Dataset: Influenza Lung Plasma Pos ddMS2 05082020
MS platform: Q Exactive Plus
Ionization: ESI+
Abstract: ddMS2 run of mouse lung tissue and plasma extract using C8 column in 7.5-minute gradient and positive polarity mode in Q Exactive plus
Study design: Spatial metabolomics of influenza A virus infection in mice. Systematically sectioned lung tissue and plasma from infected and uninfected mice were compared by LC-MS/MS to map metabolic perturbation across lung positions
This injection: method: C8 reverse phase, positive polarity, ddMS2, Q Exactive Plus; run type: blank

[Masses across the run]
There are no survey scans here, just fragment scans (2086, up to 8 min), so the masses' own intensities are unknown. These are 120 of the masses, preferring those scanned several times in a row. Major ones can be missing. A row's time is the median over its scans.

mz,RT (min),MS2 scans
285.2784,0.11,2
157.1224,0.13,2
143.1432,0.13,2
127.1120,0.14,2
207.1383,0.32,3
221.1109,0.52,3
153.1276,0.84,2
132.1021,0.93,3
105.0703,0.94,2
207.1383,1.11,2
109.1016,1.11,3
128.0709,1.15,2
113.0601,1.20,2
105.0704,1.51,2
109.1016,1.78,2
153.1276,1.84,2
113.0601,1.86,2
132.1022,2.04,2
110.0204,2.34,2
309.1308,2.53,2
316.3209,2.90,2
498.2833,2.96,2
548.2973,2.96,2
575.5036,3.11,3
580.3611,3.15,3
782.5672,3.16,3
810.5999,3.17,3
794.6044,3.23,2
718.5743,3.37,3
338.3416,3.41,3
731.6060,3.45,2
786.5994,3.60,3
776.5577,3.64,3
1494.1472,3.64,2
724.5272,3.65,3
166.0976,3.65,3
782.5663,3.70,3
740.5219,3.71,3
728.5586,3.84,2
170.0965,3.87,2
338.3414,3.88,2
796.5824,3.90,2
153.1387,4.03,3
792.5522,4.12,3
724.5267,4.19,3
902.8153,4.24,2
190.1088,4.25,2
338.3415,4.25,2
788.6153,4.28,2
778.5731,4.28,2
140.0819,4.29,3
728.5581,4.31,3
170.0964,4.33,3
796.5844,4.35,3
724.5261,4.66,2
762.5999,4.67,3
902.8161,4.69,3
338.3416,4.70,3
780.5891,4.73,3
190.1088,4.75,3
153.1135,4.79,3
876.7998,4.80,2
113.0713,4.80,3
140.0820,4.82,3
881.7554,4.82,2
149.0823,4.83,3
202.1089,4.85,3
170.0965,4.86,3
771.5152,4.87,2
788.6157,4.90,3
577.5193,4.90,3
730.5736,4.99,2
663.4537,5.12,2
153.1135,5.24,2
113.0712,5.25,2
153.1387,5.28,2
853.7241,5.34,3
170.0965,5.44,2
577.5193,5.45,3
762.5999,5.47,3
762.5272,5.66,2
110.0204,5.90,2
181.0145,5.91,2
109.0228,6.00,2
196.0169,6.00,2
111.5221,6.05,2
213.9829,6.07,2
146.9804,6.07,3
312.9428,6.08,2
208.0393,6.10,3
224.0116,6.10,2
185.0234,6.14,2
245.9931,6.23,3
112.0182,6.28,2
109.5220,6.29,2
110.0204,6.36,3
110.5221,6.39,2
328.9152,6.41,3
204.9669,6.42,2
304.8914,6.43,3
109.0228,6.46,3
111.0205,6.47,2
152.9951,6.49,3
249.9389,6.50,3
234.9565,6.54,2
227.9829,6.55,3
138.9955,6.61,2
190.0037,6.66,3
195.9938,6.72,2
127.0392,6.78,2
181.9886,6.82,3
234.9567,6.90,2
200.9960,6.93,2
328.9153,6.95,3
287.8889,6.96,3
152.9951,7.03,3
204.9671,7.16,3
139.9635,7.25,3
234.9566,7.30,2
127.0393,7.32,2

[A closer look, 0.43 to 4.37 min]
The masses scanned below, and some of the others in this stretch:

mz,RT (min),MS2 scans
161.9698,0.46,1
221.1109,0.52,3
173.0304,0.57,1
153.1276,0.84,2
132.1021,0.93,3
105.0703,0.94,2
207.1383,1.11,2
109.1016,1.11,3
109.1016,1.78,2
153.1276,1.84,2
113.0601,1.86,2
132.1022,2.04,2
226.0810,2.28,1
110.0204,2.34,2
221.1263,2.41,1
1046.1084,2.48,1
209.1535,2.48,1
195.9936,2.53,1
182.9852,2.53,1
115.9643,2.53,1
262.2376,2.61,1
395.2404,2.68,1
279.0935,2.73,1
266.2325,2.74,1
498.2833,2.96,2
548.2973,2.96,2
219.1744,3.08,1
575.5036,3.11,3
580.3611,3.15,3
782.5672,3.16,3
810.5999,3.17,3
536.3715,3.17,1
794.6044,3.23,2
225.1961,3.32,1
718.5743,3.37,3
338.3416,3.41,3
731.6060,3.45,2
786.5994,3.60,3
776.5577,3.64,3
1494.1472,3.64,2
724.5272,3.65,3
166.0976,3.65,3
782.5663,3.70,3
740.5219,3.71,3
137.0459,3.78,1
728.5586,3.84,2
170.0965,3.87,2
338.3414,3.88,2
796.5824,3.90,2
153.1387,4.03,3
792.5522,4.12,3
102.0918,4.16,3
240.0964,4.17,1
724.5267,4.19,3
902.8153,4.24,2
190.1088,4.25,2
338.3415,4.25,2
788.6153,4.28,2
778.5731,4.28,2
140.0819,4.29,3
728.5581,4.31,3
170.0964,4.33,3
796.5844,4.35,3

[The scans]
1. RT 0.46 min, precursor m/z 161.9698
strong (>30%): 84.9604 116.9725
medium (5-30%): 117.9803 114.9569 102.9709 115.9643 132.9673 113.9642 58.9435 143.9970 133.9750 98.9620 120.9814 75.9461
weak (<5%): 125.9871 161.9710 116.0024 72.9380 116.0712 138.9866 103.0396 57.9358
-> Reads as inorganic or metal-containing ion.

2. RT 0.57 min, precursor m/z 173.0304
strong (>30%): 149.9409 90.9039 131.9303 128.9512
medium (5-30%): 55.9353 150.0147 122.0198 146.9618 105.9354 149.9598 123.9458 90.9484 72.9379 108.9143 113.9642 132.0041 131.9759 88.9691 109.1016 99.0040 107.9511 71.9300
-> Reads as inorganic or metal-containing ion.

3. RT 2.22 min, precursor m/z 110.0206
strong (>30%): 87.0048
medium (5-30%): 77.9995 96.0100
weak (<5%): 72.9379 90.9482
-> Reads as inorganic or metal-containing ion. This scan alone may not settle the call.

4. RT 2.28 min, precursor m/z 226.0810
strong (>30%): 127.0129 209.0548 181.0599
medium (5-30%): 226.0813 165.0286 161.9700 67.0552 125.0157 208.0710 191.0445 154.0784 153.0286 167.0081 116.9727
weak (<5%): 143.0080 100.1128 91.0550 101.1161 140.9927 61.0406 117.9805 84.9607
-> Neutral losses: NH3 to 209.0548, CH3NO to 181.0599.

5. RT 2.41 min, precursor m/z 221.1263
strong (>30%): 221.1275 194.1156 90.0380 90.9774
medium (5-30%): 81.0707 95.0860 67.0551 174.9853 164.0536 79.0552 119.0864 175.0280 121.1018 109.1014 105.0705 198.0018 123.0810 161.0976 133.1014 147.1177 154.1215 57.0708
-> Neutral losses: HCN to 194.1156. By mass alone: 123.0810 C8H11O+, 121.1018 C9H13+, 109.1014 C8H13+, 95.0860 C7H11+, 81.0707 C6H9+, 79.0552 C6H7+, 67.0551 C5H7+.

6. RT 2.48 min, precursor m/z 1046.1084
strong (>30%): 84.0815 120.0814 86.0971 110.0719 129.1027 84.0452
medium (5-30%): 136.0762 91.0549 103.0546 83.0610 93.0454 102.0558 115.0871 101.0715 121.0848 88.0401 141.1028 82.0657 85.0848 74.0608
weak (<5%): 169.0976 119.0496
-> By mass alone: 141.1028 C7H13N2O+, 136.0762 C8H10NO+, 129.1027 C6H13N2O+, 120.0814 C8H10N+, 115.0871 C5H11N2O+, 110.0719 C5H8N3+, 103.0546 C8H7+, 102.0558 C4H8NO2+, 101.0715 C4H9N2O+, 93.0454 C5H5N2+, 91.0549 C7H7+, 88.0401 C3H6NO2+, 86.0971 C5H12N+, 84.0815 C5H10N+, 84.0452 C4H6NO+, 83.0610 C4H7N2+, 82.0657 C5H8N+, 74.0608 C3H8NO+. Possible markers: 136.0762 (tyrosine immonium), 120.0814 (phenylalanine immonium), 110.0719 (histidine immonium).

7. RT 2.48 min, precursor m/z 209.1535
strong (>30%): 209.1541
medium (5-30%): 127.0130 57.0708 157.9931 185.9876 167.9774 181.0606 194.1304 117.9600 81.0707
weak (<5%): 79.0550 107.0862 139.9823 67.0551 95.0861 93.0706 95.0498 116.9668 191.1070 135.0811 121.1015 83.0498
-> Tentative composition C13H21O2+.
Fragment ions:
  209.1541 = precursor
  194.1304 = C12H18O2+•
  135.0811 = C9H11O+
  121.1015 = C9H13+
  107.0862 = C8H11+
  95.0861 = C7H11+
  95.0498 = C6H7O+
  93.0706 = C7H9+
  83.0498 = C5H7O+
  81.0707 = C6H9+
  79.0550 = C6H7+
  67.0551 = C5H7+
  57.0708 = C4H9+

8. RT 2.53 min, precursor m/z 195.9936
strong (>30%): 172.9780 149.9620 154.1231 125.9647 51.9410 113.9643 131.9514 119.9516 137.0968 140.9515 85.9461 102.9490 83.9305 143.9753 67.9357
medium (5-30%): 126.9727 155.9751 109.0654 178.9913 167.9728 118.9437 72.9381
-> Reads as inorganic or metal-containing ion.

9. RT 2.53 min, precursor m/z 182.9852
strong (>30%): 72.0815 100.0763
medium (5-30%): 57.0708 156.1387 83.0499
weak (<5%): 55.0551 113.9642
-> Reads as iron adduct ion (FeC5H7N2O2+). This scan alone may not settle the call.

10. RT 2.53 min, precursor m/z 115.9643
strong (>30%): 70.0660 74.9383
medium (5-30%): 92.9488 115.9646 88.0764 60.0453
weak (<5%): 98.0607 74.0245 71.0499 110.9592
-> No annotation.

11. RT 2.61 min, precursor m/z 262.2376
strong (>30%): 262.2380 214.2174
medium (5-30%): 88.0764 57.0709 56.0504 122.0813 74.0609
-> [M+H]+ of C14H31NO3; a weak lead is N,N-bis(2-hydroxyethyl)decan-1-amine oxide, CCCCCCCCCC[N+]([O-])(CCO)CCO or something close to it.
Fragment ions:
  262.2380 = precursor
  214.2174 = C13H28NO+
  122.0813 = C4H12NO3+
  88.0764 = C4H10NO+
  74.0609 = C3H8NO+
  57.0709 = C4H9+
  56.0504 = C3H6N+

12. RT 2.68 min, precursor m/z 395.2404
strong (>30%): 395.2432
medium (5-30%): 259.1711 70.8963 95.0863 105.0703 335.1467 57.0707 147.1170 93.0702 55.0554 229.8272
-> Tentative composition C20H36NaO6+. This ion alone may not settle the call.
Fragment ions:
  395.2432 = precursor
  259.1711 = C17H23O2+
  147.1170 = C11H15+
  105.0703 = C8H9+
  95.0863 = C7H11+
  93.0702 = C7H9+
  57.0707 = C4H9+
  55.0554 = C4H7+

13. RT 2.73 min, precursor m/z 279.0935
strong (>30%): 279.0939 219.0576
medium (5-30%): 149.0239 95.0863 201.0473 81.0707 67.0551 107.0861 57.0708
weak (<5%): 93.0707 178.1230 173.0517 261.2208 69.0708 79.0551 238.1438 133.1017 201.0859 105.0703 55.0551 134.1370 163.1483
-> Tentative composition C18H16OP+.

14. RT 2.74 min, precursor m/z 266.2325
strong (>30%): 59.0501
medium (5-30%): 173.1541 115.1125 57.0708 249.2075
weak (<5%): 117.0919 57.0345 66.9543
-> [M+NH4]+ of C13H28O4; a weak lead is Tri(propylene glycol) butyl ether, CCCCOCC(C)OCC(C)OCC(C)O or something close to it. Likely class: Organooxygen compounds.
Fragment ions:
  249.2075 = C13H29O4+
  173.1541 = C10H21O2+
  117.0919 = C6H13O2+
  115.1125 = C7H15O+
  59.0501 = C3H7O+
  57.0708 = C4H9+
Ranked candidates for C13H28O4 [M+NH4]+:
  Tri(propylene glycol) butyl ether, CCCCOCC(C)OCC(C)OCC(C)O: 0.37
  3-[3-(3-butoxypropoxy)propoxy]propan-1-ol, CCCCOCCCOCCCOCCCO: 0.14
  none of these: 0.49

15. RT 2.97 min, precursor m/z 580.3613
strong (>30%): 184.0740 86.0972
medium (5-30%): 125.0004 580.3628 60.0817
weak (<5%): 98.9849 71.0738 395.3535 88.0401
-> Likely formula C28H54NO9P ([M+H]+, ion C28H55NO9P+). Likely class: Glycerophospholipids.
Fragment ions:
  580.3628 = precursor
  184.0740 = C5H15NO4P+
  125.0004 = C2H6O4P+
  98.9849 = H4O4P+
  86.0972 = C5H12N+
  60.0817 = C3H10N+

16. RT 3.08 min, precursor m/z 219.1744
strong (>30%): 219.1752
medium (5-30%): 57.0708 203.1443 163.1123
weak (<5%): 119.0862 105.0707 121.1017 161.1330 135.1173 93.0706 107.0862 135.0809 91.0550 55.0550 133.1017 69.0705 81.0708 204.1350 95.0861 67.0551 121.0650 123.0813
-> [M+H-H2O]+ of C15H24O2; best candidate, uncertain: 3,5-Di-tert-butyl-4-hydroxybenzyl alcohol, CC(C)(C)c1cc(CO)cc(C(C)(C)C)c1O. Likely class: Benzene and substituted derivatives.
Fragment ions:
  219.1752 = precursor
  203.1443 = C14H19O+
  163.1123 = C11H15O+
  161.1330 = C12H17+
  135.1173 = C10H15+
  135.0809 = C9H11O+
  133.1017 = C10H13+
  123.0813 = C8H11O+
  121.1017 = C9H13+
  121.0650 = C8H9O+
  119.0862 = C9H11+
  107.0862 = C8H11+
  105.0707 = C8H9+
  95.0861 = C7H11+
  93.0706 = C7H9+
  91.0550 = C7H7+
  81.0708 = C6H9+
  69.0705 = C5H9+
  67.0551 = C5H7+
  57.0708 = C4H9+
  55.0550 = C4H7+
Ranked candidates:
  3,5-Di-tert-butyl-4-hydroxybenzyl alcohol, CC(C)(C)c1cc(CO)cc(C(C)(C)C)c1O as [M+H-H2O]+: 0.52
  C=C1C=C(C(C)(C)C)C(=O)C(C(C)(C)C)=C1 as [M+H]+: 0.05
  none of these: 0.43

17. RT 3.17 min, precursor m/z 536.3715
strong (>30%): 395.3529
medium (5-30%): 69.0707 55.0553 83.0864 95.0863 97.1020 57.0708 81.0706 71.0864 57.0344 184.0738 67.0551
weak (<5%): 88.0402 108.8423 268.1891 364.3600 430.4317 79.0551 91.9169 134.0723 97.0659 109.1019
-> Ion formula C27H55NO7P+; adduct and structure open.

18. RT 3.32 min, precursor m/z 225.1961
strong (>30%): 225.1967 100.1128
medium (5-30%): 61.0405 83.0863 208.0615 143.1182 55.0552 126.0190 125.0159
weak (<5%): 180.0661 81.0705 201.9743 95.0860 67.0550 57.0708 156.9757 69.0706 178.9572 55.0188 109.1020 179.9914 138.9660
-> Likely Dicyclohexylurea, O=C(NC1CCCCC1)NC1CCCCC1 or a close isomer (C13H24N2O, [M+H]+). Likely class: Organic carbonic acids and derivatives.
Fragment ions:
  225.1967 = precursor
  143.1182 = C7H15N2O+
  109.1020 = C8H13+
  100.1128 = C6H14N+
  95.0860 = C7H11+
  83.0863 = C6H11+
  81.0705 = C6H9+
  69.0706 = C5H9+
  67.0550 = C5H7+
  57.0708 = C4H9+
  55.0552 = C4H7+
  55.0188 = C3H3O+
Ranked candidates for C13H24N2O [M+H]+:
  Dicyclohexylurea, O=C(NC1CCCCC1)NC1CCCCC1: 0.45
  none of these: 0.55

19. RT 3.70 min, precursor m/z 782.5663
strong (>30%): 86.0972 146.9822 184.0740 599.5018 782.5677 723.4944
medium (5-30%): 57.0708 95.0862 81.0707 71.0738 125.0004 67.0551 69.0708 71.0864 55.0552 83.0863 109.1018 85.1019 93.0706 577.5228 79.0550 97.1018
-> Likely formula C42H82NO8P ([M+Na]+, ion C42H82NNaO8P+).
Fragment ions:
  782.5677 = precursor
  577.5228 = C37H69O4+
  146.9822 = C2H5NaO4P+
  109.1018 = C8H13+
  97.1018 = C7H13+
  95.0862 = C7H11+
  93.0706 = C7H9+
  86.0972 = C5H12N+
  85.1019 = C6H13+
  83.0863 = C6H11+
  81.0707 = C6H9+
  79.0550 = C6H7+
  71.0864 = C5H11+
  69.0708 = C5H9+
  67.0551 = C5H7+
  57.0708 = C4H9+
  55.0552 = C4H7+

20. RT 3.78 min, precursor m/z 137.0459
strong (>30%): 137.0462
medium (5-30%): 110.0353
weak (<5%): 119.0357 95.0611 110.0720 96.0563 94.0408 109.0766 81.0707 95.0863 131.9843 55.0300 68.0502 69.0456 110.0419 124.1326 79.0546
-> [M+H]+ of C5H4N4O; best candidate, uncertain: Hypoxanthine, Oc1ncnc2nc[nH]c12.

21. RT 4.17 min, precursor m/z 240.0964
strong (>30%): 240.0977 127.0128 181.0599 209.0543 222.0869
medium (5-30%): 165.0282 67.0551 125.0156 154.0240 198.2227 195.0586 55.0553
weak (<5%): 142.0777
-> Tentative composition C13H17ClNO+. The selected precursor is its M+2 isotope peak.

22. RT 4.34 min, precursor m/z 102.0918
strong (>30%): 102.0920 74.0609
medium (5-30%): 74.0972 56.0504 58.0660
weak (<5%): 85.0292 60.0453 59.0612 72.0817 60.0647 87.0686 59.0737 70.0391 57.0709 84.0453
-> Ion formula C5H12NO+; adduct and structure open. Likely class: Carboxylic acids and derivatives.
Fragment ions:
  102.0920 = precursor
  74.0972 = C4H12N+
  74.0609 = C3H8NO+
  72.0817 = C4H10N+
  60.0453 = C2H6NO+
  58.0660 = C3H8N+
  56.0504 = C3H6N+

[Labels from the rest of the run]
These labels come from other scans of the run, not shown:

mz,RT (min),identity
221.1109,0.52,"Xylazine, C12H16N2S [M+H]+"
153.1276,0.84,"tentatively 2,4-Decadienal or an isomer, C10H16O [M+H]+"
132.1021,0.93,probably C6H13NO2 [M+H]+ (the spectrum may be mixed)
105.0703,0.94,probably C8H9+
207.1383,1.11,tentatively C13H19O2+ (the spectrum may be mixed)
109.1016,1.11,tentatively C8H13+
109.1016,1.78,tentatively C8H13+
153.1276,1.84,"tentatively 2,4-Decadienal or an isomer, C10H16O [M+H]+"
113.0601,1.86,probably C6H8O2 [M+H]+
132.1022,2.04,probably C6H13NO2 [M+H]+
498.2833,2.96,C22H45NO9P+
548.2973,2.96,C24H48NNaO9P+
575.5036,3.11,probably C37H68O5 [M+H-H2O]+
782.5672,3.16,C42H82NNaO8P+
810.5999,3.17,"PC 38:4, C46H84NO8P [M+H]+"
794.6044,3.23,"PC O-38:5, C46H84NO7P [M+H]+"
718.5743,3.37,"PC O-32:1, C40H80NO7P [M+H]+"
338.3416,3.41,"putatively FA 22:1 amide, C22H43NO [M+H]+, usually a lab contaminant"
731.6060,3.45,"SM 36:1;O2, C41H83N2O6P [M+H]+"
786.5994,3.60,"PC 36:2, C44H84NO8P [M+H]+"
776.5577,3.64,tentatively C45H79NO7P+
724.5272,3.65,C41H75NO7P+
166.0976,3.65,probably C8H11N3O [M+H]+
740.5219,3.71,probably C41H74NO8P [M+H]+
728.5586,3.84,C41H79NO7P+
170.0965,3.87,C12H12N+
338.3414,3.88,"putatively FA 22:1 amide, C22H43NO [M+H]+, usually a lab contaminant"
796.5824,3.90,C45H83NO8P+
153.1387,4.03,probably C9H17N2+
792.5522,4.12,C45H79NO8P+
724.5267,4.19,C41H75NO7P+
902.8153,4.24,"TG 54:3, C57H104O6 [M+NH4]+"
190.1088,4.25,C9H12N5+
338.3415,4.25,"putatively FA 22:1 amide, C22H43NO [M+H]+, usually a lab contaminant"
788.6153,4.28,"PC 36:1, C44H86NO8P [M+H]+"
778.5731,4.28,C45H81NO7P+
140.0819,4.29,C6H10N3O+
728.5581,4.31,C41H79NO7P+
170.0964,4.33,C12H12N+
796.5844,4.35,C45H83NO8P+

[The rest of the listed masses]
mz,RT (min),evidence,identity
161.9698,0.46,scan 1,probably an inorganic or metal-containing ion
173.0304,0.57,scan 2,probably an inorganic or metal-containing ion
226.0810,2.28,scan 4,no label
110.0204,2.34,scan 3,probably an inorganic or metal-containing ion
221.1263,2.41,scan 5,no label
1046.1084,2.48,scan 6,no label
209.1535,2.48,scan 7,tentatively C13H21O2+
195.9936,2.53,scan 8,probably an inorganic or metal-containing ion
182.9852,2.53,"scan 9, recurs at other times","probably an iron adduct ion (perhaps background, or a peak's tail)"
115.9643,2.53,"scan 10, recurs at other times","no label (perhaps background, or a peak's tail)"
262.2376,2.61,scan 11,"tentatively N,N-bis(2-hydroxyethyl)decan-1-amine oxide or an isomer, C14H31NO3 [M+H]+, usually a lab contaminant"
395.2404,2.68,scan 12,tentatively C20H36NaO6+
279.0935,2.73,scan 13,tentatively C18H16OP+
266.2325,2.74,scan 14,"tentatively Tri(propylene glycol) butyl ether or an isomer, C13H28O4 [M+NH4]+, usually a lab contaminant"
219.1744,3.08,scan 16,"tentatively 3,5-Di-tert-butyl-4-hydroxybenzyl alcohol, C15H24O2 [M+H-H2O]+, usually a lab contaminant"
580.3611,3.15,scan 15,probably C28H54NO9P [M+H]+
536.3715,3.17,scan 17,probably C27H55NO7P+
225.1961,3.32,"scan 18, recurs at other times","likely Dicyclohexylurea or an isomer, C13H24N2O [M+H]+, usually a lab contaminant (perhaps background, or a peak's tail)"
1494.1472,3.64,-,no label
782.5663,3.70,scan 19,probably C42H82NO8P [M+Na]+
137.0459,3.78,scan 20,"tentatively Hypoxanthine, C5H4N4O [M+H]+"
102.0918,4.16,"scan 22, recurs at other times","C5H12NO+ (perhaps background, or a peak's tail)"
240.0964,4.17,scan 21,perhaps an isotope peak of C13H17ClNO+